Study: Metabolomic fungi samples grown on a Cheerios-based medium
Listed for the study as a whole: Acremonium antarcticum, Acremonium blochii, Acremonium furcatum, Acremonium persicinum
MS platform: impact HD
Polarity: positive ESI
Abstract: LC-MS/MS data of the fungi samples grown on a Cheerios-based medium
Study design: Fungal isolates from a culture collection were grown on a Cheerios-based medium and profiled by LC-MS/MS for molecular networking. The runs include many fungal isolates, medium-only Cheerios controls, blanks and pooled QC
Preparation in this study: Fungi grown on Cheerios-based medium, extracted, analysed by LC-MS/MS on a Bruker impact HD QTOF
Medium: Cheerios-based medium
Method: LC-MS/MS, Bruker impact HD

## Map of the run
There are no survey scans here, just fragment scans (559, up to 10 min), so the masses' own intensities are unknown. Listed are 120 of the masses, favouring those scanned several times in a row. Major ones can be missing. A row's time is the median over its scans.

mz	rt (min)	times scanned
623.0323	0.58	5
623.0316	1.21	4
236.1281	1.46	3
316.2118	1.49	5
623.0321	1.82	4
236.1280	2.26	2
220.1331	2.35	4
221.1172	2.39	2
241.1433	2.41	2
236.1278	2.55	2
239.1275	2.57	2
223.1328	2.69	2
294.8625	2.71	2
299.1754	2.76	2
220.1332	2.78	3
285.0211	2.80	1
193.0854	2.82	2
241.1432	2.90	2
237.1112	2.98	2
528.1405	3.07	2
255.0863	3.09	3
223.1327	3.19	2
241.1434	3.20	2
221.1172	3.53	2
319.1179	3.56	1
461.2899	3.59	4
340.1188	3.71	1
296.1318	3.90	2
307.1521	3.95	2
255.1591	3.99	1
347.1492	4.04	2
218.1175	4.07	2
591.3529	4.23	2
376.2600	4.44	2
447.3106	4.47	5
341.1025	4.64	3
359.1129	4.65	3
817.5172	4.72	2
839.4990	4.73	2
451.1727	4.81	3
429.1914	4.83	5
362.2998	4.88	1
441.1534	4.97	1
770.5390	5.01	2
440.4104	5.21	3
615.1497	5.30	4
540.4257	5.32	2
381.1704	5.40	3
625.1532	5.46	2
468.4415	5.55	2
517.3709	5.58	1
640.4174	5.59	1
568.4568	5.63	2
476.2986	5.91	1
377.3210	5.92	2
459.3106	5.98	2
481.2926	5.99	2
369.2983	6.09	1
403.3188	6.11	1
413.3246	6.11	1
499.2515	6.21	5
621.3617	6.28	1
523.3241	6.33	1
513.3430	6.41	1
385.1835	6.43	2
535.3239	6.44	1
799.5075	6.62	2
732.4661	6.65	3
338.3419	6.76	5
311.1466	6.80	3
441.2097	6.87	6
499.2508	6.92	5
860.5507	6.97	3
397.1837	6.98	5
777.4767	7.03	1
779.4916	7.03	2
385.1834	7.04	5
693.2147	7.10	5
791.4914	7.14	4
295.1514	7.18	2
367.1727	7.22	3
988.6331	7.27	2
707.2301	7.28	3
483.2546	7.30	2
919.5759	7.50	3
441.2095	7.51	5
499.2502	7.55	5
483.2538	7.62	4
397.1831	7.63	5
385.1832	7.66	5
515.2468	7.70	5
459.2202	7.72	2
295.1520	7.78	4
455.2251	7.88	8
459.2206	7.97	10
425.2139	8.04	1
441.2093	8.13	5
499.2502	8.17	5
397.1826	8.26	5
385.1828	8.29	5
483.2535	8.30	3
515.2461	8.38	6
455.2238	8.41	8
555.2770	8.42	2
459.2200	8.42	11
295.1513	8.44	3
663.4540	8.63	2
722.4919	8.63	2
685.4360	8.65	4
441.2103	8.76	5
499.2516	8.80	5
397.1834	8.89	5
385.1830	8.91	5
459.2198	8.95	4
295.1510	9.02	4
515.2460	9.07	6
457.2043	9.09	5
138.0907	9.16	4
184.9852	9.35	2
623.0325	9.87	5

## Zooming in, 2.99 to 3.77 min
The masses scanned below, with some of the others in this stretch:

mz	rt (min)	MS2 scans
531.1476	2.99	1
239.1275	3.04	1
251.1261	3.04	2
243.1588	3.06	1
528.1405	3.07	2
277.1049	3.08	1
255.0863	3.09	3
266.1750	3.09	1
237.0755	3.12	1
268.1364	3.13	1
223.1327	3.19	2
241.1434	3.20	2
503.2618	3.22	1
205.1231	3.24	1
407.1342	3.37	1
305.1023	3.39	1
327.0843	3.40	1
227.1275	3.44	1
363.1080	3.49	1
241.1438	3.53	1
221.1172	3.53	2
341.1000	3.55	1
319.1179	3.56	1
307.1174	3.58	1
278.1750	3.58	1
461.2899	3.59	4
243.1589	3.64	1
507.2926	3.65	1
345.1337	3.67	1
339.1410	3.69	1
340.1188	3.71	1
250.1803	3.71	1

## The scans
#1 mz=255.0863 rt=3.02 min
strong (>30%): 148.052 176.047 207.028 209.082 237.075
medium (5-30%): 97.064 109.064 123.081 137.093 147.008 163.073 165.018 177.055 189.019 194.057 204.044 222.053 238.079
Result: Ion formula C12H15O6+; adduct and structure open.
Annotated peaks:
m/z 237.075 C12H13O5+ loss of H2O
m/z 207.028 C10H7O5+
m/z 177.055 C10H9O3+ loss of C2H6O3
m/z 165.018 C8H5O4+ loss of C4H10O2
m/z 109.064 C7H9O+ loss of C5H6O5
m/z 97.064 C6H9O+ loss of C6H6O5

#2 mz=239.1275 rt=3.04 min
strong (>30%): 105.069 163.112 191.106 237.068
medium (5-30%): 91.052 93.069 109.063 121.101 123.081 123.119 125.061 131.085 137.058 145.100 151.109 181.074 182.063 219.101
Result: Best ion formula, uncertain: C13H19O4+.
Annotated peaks:
m/z 191.106 C12H15O2+ loss of CH4O2
m/z 163.112 C11H15O+ loss of C2H4O3
m/z 145.100 C11H13+ loss of C2H6O4
m/z 131.085 C10H11+ loss of C3H8O4
m/z 125.061 C7H9O2+ loss of C6H10O2
m/z 121.101 C9H13+ loss of C4H6O4
m/z 109.063 C7H9O+ loss of C6H10O3
m/z 105.069 C8H9+ loss of C5H10O4
m/z 93.069 C7H9+ loss of C6H10O4

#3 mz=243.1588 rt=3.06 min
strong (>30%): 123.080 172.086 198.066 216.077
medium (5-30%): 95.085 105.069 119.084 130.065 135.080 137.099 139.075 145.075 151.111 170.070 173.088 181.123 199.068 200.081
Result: Small ions: 130.065 C9H8N+, 95.085 C7H11+. Formula: undetermined. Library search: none.

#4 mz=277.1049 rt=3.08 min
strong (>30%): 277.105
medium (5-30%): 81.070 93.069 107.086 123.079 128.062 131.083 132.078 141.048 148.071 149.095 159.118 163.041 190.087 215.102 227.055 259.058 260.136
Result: Ion formula C15H17O5+; adduct and structure open. A better scan would help confirm this.

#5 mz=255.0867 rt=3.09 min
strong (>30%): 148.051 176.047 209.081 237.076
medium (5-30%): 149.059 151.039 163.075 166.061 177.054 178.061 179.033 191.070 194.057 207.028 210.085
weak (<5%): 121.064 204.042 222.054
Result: Level 3: related to the [M+H]+ ion of 6,8-dihydroxy-7-methoxy-3-methyl-3,4-dihydroisochromen-1-one, COc1c(O)cc2c(c1O)C(=O)OC(C)C2, with +CH2O (+30.0106 Da). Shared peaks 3, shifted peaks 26. Formula C12H14O6, [M+H]+. The link is tentative.
Annotated peaks:
m/z 237.076 C12H13O5+ loss of H2O
m/z 207.028 C10H7O5+
m/z 191.070 C11H11O3+ loss of CH2O2 + H2O
m/z 179.033 C9H7O4+ loss of C3H8O2
m/z 177.054 C10H9O3+ loss of C2H6O3
m/z 163.075 C10H11O2+ loss of C2H4O4
m/z 151.039 C8H7O3+ loss of C4H8O3
m/z 149.059 C9H9O2+ loss of C3H6O4
m/z 121.064 C8H9O+ loss of C4H6O5

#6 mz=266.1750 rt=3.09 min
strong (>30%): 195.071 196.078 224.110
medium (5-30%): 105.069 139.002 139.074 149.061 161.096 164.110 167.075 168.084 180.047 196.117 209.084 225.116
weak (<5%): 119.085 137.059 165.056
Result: Best ion formula, uncertain: C15H24NO3+. Much of the strong signal is not assigned to this ion.

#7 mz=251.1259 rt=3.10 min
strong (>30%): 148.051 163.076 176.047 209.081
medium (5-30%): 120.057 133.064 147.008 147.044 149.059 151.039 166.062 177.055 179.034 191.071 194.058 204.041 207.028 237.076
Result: Best ion formula, uncertain: C14H19O4+. A better scan would help confirm this.
Annotated peaks:
m/z 191.071 C11H11O3+ loss of C3H8O
m/z 179.034 C9H7O4+ loss of C5H12
m/z 177.055 C10H9O3+ loss of C4H10O
m/z 163.076 C10H11O2+ loss of C4H8O2
m/z 151.039 C8H7O3+ loss of C6H12O
m/z 149.059 C9H9O2+ loss of C5H10O2
m/z 147.044 C9H7O2+ loss of C5H12O2
m/z 133.064 C9H9O+ loss of C5H10O3

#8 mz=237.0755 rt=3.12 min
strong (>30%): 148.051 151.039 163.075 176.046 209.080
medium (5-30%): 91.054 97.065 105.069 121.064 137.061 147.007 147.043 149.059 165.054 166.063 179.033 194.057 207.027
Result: Elutes with scan 5, and together they fit one molecule, C12H14O6, as [M+H]+ there and [M+H-H2O]+ here. That would make the ion C12H13O5+.
Annotated peaks:
m/z 207.027 C10H7O5+ loss of C2H6
m/z 179.033 C9H7O4+ loss of C3H6O
m/z 165.054 C9H9O3+ loss of C3H4O2
m/z 163.075 C10H11O2+ loss of C2H2O3
m/z 151.039 C8H7O3+ loss of C4H6O2
m/z 149.059 C9H9O2+ loss of C3H4O3
m/z 147.043 C9H7O2+ loss of C3H6O3
m/z 121.064 C8H9O+ loss of C4H4O4
m/z 105.069 C8H9+ loss of C4H4O5
m/z 97.065 C6H9O+ loss of C6H4O4
m/z 91.054 C7H7+ loss of C5H6O5

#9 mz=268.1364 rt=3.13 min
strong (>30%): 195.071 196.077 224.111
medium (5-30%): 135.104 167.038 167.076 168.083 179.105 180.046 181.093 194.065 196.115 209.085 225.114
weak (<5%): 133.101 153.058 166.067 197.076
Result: Candidate ion formulas, none certain: C14H22NO2S+ 0.82. The first would be C14H21NO2S as [M+H]+. Under C14H22NO2S+: assigned product ions: 224.111 C12H18NOS+, 196.115 C11H18NS+, 180.046 C9H10NOS+, 179.105 C11H15O2+, 168.083 C9H14NS+, 133.101 C10H13+. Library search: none.

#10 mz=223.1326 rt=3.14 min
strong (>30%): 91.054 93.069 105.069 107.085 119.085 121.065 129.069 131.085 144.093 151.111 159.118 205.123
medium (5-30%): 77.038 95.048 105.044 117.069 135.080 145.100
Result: Ion formula C13H19O3+; adduct and structure open.
Annotated peaks:
m/z 205.123 C13H17O2+ loss of H2O
m/z 151.111 C10H15O+ loss of C3H4O2
m/z 145.100 C11H13+ loss of C2H6O3
m/z 135.080 C9H11O+ loss of C4H8O2
m/z 131.085 C10H11+ loss of C3H8O3
m/z 129.069 C10H9+
m/z 121.065 C8H9O+ loss of C5H10O2
m/z 119.085 C9H11+ loss of C4H8O3
m/z 117.069 C9H9+ loss of C4H10O3
m/z 107.085 C8H11+ loss of C5H8O3
m/z 105.069 C8H9+ loss of C5H10O3
m/z 95.048 C6H7O+ loss of C7H12O2
m/z 93.069 C7H9+ loss of C6H10O3
m/z 91.054 C7H7+ loss of C6H12O3
m/z 77.038 C6H5+ loss of C7H14O3

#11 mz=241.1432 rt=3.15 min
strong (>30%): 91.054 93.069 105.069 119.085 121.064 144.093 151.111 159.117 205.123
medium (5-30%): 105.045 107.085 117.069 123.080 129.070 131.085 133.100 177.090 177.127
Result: Ion C13H21O4+, likely [M+H]+ of C13H20O4; structure open.
Annotated peaks:
m/z 205.123 C13H17O2+ loss of 2 H2O
m/z 177.127 C12H17O+ loss of CH2O2 + H2O
m/z 177.090 C11H13O2+
m/z 159.117 C12H15+
m/z 151.111 C10H15O+ loss of C3H6O3
m/z 133.100 C10H13+ loss of C3H8O4
m/z 131.085 C10H11+
m/z 129.070 C10H9+
m/z 121.064 C8H9O+ loss of C5H12O3
m/z 119.085 C9H11+ loss of C4H10O4
m/z 117.069 C9H9+
m/z 107.085 C8H11+ loss of C5H10O4
m/z 105.069 C8H9+ loss of C5H12O4
m/z 93.069 C7H9+ loss of C6H12O4
m/z 91.054 C7H7+ loss of C6H14O4

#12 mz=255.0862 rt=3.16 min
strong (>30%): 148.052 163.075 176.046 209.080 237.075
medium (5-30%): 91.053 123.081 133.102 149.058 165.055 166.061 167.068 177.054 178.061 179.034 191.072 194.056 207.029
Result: Ion formula C12H15O6+; adduct and structure open.
Annotated peaks:
m/z 237.075 C12H13O5+ loss of H2O
m/z 207.029 C10H7O5+
m/z 179.034 C9H7O4+ loss of C3H8O2
m/z 177.054 C10H9O3+ loss of C2H6O3
m/z 165.055 C9H9O3+ loss of C3H6O3
m/z 163.075 C10H11O2+ loss of C2H4O4
m/z 133.102 C10H13+ loss of C2H2O6
m/z 91.053 C7H7+ loss of C5H8O6

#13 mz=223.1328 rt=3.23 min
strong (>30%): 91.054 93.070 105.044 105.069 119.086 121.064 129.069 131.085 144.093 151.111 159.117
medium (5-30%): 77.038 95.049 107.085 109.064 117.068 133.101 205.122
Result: Comes out with scan 11, and the two masses fit one molecule, C13H20O4, as [M+H]+ there and [M+H-H2O]+ here. The ion is then C13H19O3+.
Annotated peaks:
m/z 205.122 C13H17O2+ loss of H2O
m/z 159.117 C12H15+ loss of CH2O2 + H2O
m/z 151.111 C10H15O+ loss of C3H4O2
m/z 133.101 C10H13+ loss of C3H6O3
m/z 131.085 C10H11+ loss of C3H8O3
m/z 129.069 C10H9+
m/z 121.064 C8H9O+ loss of C5H10O2
m/z 119.086 C9H11+ loss of C4H8O3
m/z 109.064 C7H9O+ loss of C6H10O2
m/z 107.085 C8H11+ loss of C5H8O3
m/z 105.069 C8H9+ loss of C5H10O3
m/z 95.049 C6H7O+ loss of C7H12O2
m/z 93.070 C7H9+ loss of C6H10O3
m/z 91.054 C7H7+ loss of C6H12O3
m/z 77.038 C6H5+ loss of C7H14O3

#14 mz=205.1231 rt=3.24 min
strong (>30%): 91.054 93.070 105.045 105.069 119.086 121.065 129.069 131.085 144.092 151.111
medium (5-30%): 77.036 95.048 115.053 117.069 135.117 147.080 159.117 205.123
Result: Elutes with scan 11, and the two masses fit one molecule, C13H20O4, as [M+H]+ there and [M+H-2H2O]+ here. So this ion is probably C13H17O2+.
Annotated peaks:
m/z 205.123 precursor
m/z 159.117 C12H15+ loss of CH2O2
m/z 151.111 C10H15O+ loss of C3H2O
m/z 147.080 C10H11O+ loss of C3H6O
m/z 135.117 C10H15+ loss of C3H2O2
m/z 131.085 C10H11+ loss of C3H6O2
m/z 129.069 C10H9+ loss of C3H8O2
m/z 121.065 C8H9O+ loss of C5H8O
m/z 119.086 C9H11+ loss of C4H6O2
m/z 117.069 C9H9+ loss of C4H8O2
m/z 115.053 C9H7+ loss of C4H10O2
m/z 105.069 C8H9+ loss of C5H8O2
m/z 93.070 C7H9+ loss of C6H8O2
m/z 91.054 C7H7+ loss of C6H10O2

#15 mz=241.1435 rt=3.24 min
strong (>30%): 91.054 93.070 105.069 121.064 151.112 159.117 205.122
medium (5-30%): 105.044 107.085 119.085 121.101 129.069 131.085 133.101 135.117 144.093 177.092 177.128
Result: Ion C13H21O4+, likely [M+H]+ of C13H20O4; structure open.
Annotated peaks:
m/z 205.122 C13H17O2+ loss of 2 H2O
m/z 177.128 C12H17O+ loss of CH2O2 + H2O
m/z 177.092 C11H13O2+
m/z 159.117 C12H15+
m/z 151.112 C10H15O+ loss of C3H6O3
m/z 135.117 C10H15+ loss of C3H6O4
m/z 133.101 C10H13+ loss of C3H8O4
m/z 131.085 C10H11+
m/z 129.069 C10H9+
m/z 121.101 C9H13+ loss of C4H8O4
m/z 121.064 C8H9O+ loss of C5H12O3
m/z 119.085 C9H11+ loss of C4H10O4
m/z 107.085 C8H11+ loss of C5H10O4
m/z 105.069 C8H9+ loss of C5H12O4
m/z 93.070 C7H9+ loss of C6H12O4
m/z 91.054 C7H7+ loss of C6H14O4

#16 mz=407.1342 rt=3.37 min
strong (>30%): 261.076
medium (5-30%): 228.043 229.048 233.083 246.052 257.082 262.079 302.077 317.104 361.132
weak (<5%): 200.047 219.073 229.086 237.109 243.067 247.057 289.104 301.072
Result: Ion C20H23O9+, likely [M+H]+ of C20H22O9; structure open.
Annotated peaks:
m/z 301.072 C16H13O6+ loss of C4H10O3
m/z 289.104 C16H17O5+ loss of C4H6O4
m/z 261.076 C14H13O5+ loss of C6H10O4
m/z 257.082 C15H13O4+ loss of C5H10O5
m/z 229.086 C14H13O3+ loss of C6H10O6

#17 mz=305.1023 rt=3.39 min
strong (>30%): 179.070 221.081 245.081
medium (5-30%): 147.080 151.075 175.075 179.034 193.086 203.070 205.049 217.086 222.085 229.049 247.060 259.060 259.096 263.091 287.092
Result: Ion C16H17O6+, likely [M+H]+ of C16H16O6; structure open.
Annotated peaks:
m/z 287.092 C16H15O5+ loss of H2O
m/z 263.091 C14H15O5+ loss of C2H2O
m/z 259.096 C15H15O4+ loss of CH2O2
m/z 259.060 C14H11O5+ loss of C2H6O
m/z 247.060 C13H11O5+ loss of C3H6O
m/z 245.081 C14H13O4+ loss of C2H4O2
m/z 229.049 C13H9O4+ loss of C3H8O2
m/z 221.081 C12H13O4+ loss of C4H4O2
m/z 217.086 C13H13O3+ loss of C3H4O3
m/z 205.049 C11H9O4+ loss of C5H8O2
m/z 203.070 C12H11O3+ loss of C4H6O3
m/z 193.086 C11H13O3+ loss of C5H4O3
m/z 179.070 C10H11O3+ loss of C6H6O3
m/z 179.034 C9H7O4+ loss of C7H10O2
m/z 175.075 C11H11O2+ loss of C5H6O4
m/z 151.075 C9H11O2+ loss of C7H6O4
m/z 147.080 C10H11O+ loss of C6H6O5

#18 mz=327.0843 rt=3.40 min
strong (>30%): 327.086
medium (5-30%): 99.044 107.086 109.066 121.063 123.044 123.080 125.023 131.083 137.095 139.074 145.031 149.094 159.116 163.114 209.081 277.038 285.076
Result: Elutes with scan 17, and the two masses fit one molecule, C16H16O6, as [M+H]+ there and [M+Na]+ here. Going by this scan only: Small ions: 109.066 C7H9O+, 107.086 C8H11+. Formula: undetermined. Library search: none.

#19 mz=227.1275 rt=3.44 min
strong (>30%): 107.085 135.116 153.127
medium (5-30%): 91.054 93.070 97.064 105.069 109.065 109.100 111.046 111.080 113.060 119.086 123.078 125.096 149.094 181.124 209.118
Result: Ion C12H19O4+, likely [M+H]+ of C12H18O4; structure open.
Annotated peaks:
m/z 209.118 C12H17O3+ loss of H2O
m/z 153.127 C10H17O+ loss of C2H2O3
m/z 135.116 C10H15+ loss of C2H4O4
m/z 125.096 C8H13O+ loss of C4H6O3
m/z 119.086 C9H11+ loss of C3H8O4
m/z 113.060 C6H9O2+ loss of C6H10O2
m/z 111.080 C7H11O+ loss of C5H8O3
m/z 109.100 C8H13+ loss of C4H6O4
m/z 109.065 C7H9O+ loss of C5H10O3
m/z 107.085 C8H11+ loss of C4H8O4
m/z 105.069 C8H9+ loss of C4H10O4
m/z 97.064 C6H9O+ loss of C6H10O3
m/z 93.070 C7H9+ loss of C5H10O4
m/z 91.054 C7H7+ loss of C5H12O4

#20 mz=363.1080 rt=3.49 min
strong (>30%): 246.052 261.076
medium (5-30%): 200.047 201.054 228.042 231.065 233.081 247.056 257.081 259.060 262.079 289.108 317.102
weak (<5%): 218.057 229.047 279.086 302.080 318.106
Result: Ion C18H19O8+, likely [M+H]+ of C18H18O8; structure open.
Annotated peaks:
m/z 317.102 C17H17O6+ loss of CH2O2
m/z 289.108 C16H17O5+ loss of C2H2O3
m/z 261.076 C14H13O5+ loss of C4H6O3
m/z 259.060 C14H11O5+ loss of C4H8O3
m/z 257.081 C15H13O4+ loss of C3H6O4
m/z 233.081 C13H13O4+ loss of C5H6O4
m/z 231.065 C13H11O4+ loss of C5H8O4
m/z 201.054 C12H9O3+ loss of C6H10O5

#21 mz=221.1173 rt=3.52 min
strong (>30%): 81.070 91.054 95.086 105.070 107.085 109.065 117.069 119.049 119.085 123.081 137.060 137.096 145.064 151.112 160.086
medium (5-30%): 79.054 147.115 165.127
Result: Ion formula C13H17O3+; adduct and structure open.
Annotated peaks:
m/z 165.127 C11H17O+ loss of C2O2
m/z 151.112 C10H15O+ loss of C3H2O2
m/z 145.064 C10H9O+ loss of C3H8O2
m/z 137.096 C9H13O+ loss of C4H4O2
m/z 119.085 C9H11+ loss of C4H6O3
m/z 119.049 C8H7O+ loss of C5H10O2
m/z 117.069 C9H9+ loss of C4H8O3
m/z 109.065 C7H9O+ loss of C6H8O2
m/z 107.085 C8H11+ loss of C5H6O3
m/z 105.070 C8H9+ loss of C5H8O3
m/z 95.086 C7H11+ loss of C6H6O3
m/z 91.054 C7H7+ loss of C6H10O3
m/z 81.070 C6H9+ loss of C7H8O3
m/z 79.054 C6H7+ loss of C7H10O3

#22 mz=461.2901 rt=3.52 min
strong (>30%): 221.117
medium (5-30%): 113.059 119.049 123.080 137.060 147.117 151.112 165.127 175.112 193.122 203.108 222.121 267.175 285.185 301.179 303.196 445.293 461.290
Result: Best ion formula, uncertain: C27H41O6+.
Annotated peaks:
m/z 461.290 precursor
m/z 303.196 C19H27O3+ loss of C8H14O3
m/z 301.179 C19H25O3+ loss of C8H16O3
m/z 285.185 C19H25O2+ loss of C8H16O4
m/z 267.175 C19H23O+ loss of C8H18O5
m/z 221.117 C13H17O3+
m/z 193.122 C12H17O2+
m/z 175.112 C12H15O+
m/z 165.127 C11H17O+
m/z 151.112 C10H15O+
m/z 147.117 C11H15+
m/z 119.049 C8H7O+
m/z 113.059 C6H9O2+

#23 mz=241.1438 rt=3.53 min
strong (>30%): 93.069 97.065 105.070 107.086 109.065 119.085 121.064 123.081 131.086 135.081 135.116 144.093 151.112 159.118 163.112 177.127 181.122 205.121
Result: Ion C13H21O4+, likely [M+H]+ of C13H20O4; structure open.
Annotated peaks:
m/z 205.121 C13H17O2+ loss of 2 H2O
m/z 181.122 C11H17O2+ loss of C2H4O2
m/z 177.127 C12H17O+ loss of CH2O2 + H2O
m/z 163.112 C11H15O+ loss of C2H6O3
m/z 159.118 C12H15+
m/z 151.112 C10H15O+ loss of C3H6O3
m/z 135.116 C10H15+ loss of C3H6O4
m/z 135.081 C9H11O+ loss of C4H10O3
m/z 131.086 C10H11+
m/z 121.064 C8H9O+ loss of C5H12O3
m/z 119.085 C9H11+ loss of C4H10O4
m/z 109.065 C7H9O+ loss of C6H12O3
m/z 107.086 C8H11+ loss of C5H10O4
m/z 105.070 C8H9+ loss of C5H12O4
m/z 97.065 C6H9O+ loss of C7H12O3
m/z 93.069 C7H9+ loss of C6H12O4

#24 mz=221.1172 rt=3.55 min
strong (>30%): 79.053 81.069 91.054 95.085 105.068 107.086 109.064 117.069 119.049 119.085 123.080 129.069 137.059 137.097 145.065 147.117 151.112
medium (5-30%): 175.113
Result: Ion formula C13H17O3+; adduct and structure open.
Annotated peaks:
m/z 151.112 C10H15O+ loss of C3H2O2
m/z 147.117 C11H15+ loss of C2H2O3
m/z 145.065 C10H9O+ loss of C3H8O2
m/z 137.097 C9H13O+ loss of C4H4O2
m/z 129.069 C10H9+ loss of C3H8O3
m/z 119.085 C9H11+ loss of C4H6O3
m/z 119.049 C8H7O+ loss of C5H10O2
m/z 117.069 C9H9+ loss of C4H8O3
m/z 109.064 C7H9O+ loss of C6H8O2
m/z 107.086 C8H11+ loss of C5H6O3
m/z 95.085 C7H11+ loss of C6H6O3
m/z 91.054 C7H7+ loss of C6H10O3
m/z 81.069 C6H9+ loss of C7H8O3
m/z 79.053 C6H7+ loss of C7H10O3

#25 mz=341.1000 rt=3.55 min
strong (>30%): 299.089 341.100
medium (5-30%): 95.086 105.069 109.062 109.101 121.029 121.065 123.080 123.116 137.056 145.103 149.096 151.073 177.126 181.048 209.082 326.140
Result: Best ion formula, uncertain: C17H18NaO6+.
Annotated peaks:
m/z 341.100 precursor
m/z 299.089 C15H16NaO5+ loss of C2H2O
m/z 181.048 C7H10NaO4+ loss of C10H8O2
m/z 151.073 C7H12NaO2+ loss of C10H6O4
m/z 149.096 C10H13O+ loss of C7H5NaO5
m/z 123.116 C9H15+
m/z 121.065 C8H9O+
m/z 121.029 C7H5O2+
m/z 109.101 C8H13+
m/z 109.062 C5H10NaO+
m/z 105.069 C8H9+
m/z 95.086 C7H11+

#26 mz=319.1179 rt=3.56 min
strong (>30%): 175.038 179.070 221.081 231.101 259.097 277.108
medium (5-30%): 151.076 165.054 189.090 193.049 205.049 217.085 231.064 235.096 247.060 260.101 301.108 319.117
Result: Ion C17H19O6+, likely [M+H]+ of C17H18O6; structure open.
Annotated peaks:
m/z 319.117 precursor
m/z 301.108 C17H17O5+ loss of H2O
m/z 277.108 C15H17O5+ loss of C2H2O
m/z 259.097 C15H15O4+ loss of C2H4O2
m/z 247.060 C13H11O5+ loss of C4H8O
m/z 235.096 C13H15O4+ loss of C4H4O2
m/z 231.101 C14H15O3+ loss of C3H4O3
m/z 231.064 C13H11O4+ loss of C4H8O2
m/z 221.081 C12H13O4+ loss of C5H6O2
m/z 217.085 C13H13O3+ loss of C4H6O3
m/z 205.049 C11H9O4+ loss of C6H10O2
m/z 193.049 C10H9O4+ loss of C7H10O2
m/z 189.090 C12H13O2+ loss of C5H6O4
m/z 179.070 C10H11O3+ loss of C7H8O3
m/z 175.038 C10H7O3+ loss of C7H12O3
m/z 165.054 C9H9O3+ loss of C8H10O3
m/z 151.076 C9H11O2+ loss of C8H8O4

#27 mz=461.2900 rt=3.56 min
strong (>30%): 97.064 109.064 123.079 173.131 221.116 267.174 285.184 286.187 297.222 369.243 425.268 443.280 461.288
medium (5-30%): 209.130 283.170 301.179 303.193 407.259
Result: Ion formula C27H41O6+; adduct and structure open.
Candidates for C27H40O6 [M+H]+, with the chance of each:
CC1COC2(OC3CC4C5CC(=O)C6CC(O)C(O)CC6(C)C5CCC4(C)C3C2C)C(=O)C1 (0.14)
CC(=O)OCC(=O)C1(OCOC(C)C)CCC2C3CCC4=CC(=O)CCC4(C)C3CCC21C (0.04)
something else (0.82)
Annotated peaks:
m/z 461.288 precursor
m/z 443.280 C27H39O5+ loss of H2O
m/z 425.268 C27H37O4+ loss of 2 H2O
m/z 407.259 C27H35O3+ loss of 3 H2O
m/z 369.243 C24H33O3+ loss of C3H8O3
m/z 303.193 C19H27O3+ loss of C8H14O3
m/z 301.179 C19H25O3+ loss of C8H16O3
m/z 297.222 C21H29O+ loss of C6H12O5
m/z 285.184 C19H25O2+ loss of C8H16O4
m/z 283.170 C19H23O2+ loss of C8H18O4
m/z 267.174 C19H23O+ loss of C8H18O5
m/z 221.116 C13H17O3+
m/z 109.064 C7H9O+
m/z 97.064 C6H9O+

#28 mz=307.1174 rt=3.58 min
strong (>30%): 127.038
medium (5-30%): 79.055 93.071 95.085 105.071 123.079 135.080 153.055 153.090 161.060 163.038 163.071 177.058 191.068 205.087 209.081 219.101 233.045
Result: Best ion formula, uncertain: C16H19O6+.
Annotated peaks:
m/z 233.045 C12H9O5+ loss of C4H10O
m/z 219.101 C13H15O3+ loss of C3H4O3
m/z 191.068 C11H11O3+ loss of C5H8O3
m/z 163.038 C9H7O3+ loss of C7H12O3
m/z 161.060 C10H9O2+ loss of C6H10O4
m/z 153.090 C9H13O2+ loss of C7H6O4
m/z 153.055 C8H9O3+ loss of C8H10O3
m/z 135.080 C9H11O+ loss of C7H8O5
m/z 127.038 C6H7O3+ loss of C10H12O3
m/z 105.071 C8H9+
m/z 95.085 C7H11+
m/z 93.071 C7H9+
m/z 79.055 C6H7+

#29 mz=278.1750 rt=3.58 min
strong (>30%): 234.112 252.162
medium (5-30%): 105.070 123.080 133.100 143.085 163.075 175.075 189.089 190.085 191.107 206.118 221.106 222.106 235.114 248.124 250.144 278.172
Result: Best ion formula, uncertain: C16H24NO3+.
Annotated peaks:
m/z 278.172 precursor
m/z 250.144 C14H20NO3+ loss of C2H4
m/z 234.112 C13H16NO3+ loss of C3H8
m/z 206.118 C12H16NO2+ loss of C4H8O
m/z 191.107 C12H15O2+ loss of C4H9NO
m/z 190.085 C11H12NO2+ loss of C5H12O
m/z 189.089 C12H13O2+ loss of C4H11NO
m/z 175.075 C11H11O2+ loss of C5H13NO
m/z 163.075 C10H11O2+ loss of C6H13NO
m/z 143.085 C11H11+ loss of C5H13NO3
m/z 133.100 C10H13+ loss of C6H11NO3
m/z 105.070 C8H9+ loss of C8H15NO3

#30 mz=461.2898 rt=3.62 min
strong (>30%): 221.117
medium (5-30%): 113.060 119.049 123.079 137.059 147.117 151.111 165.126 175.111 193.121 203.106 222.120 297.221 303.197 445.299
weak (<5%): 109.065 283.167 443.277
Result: Best ion formula, uncertain: C27H41O6+.
Annotated peaks:
m/z 443.277 C27H39O5+ loss of H2O
m/z 303.197 C19H27O3+ loss of C8H14O3
m/z 297.221 C21H29O+ loss of C6H12O5
m/z 283.167 C19H23O2+ loss of C8H18O4
m/z 221.117 C13H17O3+
m/z 203.106 C13H15O2+
m/z 193.121 C12H17O2+
m/z 175.111 C12H15O+
m/z 165.126 C11H17O+
m/z 151.111 C10H15O+
m/z 147.117 C11H15+
m/z 119.049 C8H7O+
m/z 113.060 C6H9O2+
m/z 109.065 C7H9O+

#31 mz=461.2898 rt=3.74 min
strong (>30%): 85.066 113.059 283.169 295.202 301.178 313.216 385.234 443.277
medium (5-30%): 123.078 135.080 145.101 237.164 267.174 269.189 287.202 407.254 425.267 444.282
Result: Ion formula C27H41O6+; adduct and structure open.
Annotated peaks:
m/z 443.277 C27H39O5+ loss of H2O
m/z 425.267 C27H37O4+ loss of 2 H2O
m/z 407.254 C27H35O3+ loss of 3 H2O
m/z 385.234 C24H33O4+ loss of C3H8O2
m/z 313.216 C21H29O2+ loss of C6H12O4
m/z 301.178 C19H25O3+ loss of C8H16O3
m/z 287.202 C19H27O2+ loss of C8H14O4
m/z 283.169 C19H23O2+ loss of C8H18O4
m/z 269.189 C19H25O+ loss of C8H16O5
m/z 267.174 C19H23O+ loss of C8H18O5
m/z 237.164 C18H21+
m/z 145.101 C11H13+
m/z 135.080 C9H11O+
m/z 113.059 C6H9O2+
m/z 85.066 C5H9O+

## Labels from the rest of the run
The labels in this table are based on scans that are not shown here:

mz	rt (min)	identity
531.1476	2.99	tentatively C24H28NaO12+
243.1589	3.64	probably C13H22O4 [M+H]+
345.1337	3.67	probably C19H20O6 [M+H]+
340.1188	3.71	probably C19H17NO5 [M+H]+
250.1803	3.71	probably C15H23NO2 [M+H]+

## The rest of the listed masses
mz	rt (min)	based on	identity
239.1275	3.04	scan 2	tentatively C13H19O4+
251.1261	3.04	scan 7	tentatively C14H19O4+
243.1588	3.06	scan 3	unknown
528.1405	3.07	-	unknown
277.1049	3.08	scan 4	probably C15H17O5+
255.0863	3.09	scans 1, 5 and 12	probably C12H14O6 [M+H]+
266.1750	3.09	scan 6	tentatively C15H24NO3+ (the spectrum may be mixed)
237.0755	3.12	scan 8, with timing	probably [M+H-H2O]+ of the molecule that gives 255.0863 (C12H14O6)
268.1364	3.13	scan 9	unknown
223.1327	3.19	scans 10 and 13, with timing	probably [M+H-H2O]+ of the molecule that gives 241.1434 (C13H20O4)
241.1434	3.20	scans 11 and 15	probably C13H20O4 [M+H]+
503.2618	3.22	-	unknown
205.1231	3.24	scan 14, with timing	probably [M+H-2H2O]+ of the molecule that gives 241.1434 (C13H20O4)
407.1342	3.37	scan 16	probably C20H22O9 [M+H]+
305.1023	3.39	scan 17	probably C16H16O6 [M+H]+
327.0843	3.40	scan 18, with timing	probably [M+Na]+ of the molecule that gives 305.1023 (C16H16O6)
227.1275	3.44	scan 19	probably C12H18O4 [M+H]+
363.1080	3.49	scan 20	probably C18H18O8 [M+H]+
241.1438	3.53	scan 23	probably C13H20O4 [M+H]+
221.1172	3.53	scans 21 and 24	C13H17O3+
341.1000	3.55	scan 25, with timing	probably [M+Na]+ of the molecule that gives 319.1179 (C17H18O6)
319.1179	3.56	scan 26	probably C17H18O6 [M+H]+
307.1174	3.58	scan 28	tentatively C16H19O6+
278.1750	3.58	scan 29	tentatively C16H24NO3+
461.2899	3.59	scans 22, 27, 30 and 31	tentatively C27H41O6+
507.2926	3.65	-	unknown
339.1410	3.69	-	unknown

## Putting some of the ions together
- At 3.09 min, 2 masses probably come from one molecule, C12H14O6: 255.0863 [M+H]+ and 237.0755 [M+H-H2O]+.
- At 3.20 min, 3 masses probably come from one molecule, C13H20O4: 241.1434 [M+H]+, 223.1327 [M+H-H2O]+ and 205.1231 [M+H-2H2O]+.
- At 3.39 min, 2 masses probably come from one molecule, C16H16O6: 305.1023 [M+H]+ and 327.0843 [M+Na]+.
- At 3.56 min, 2 masses probably come from one molecule, C17H18O6: 319.1179 [M+H]+ and 341.1000 [M+Na]+.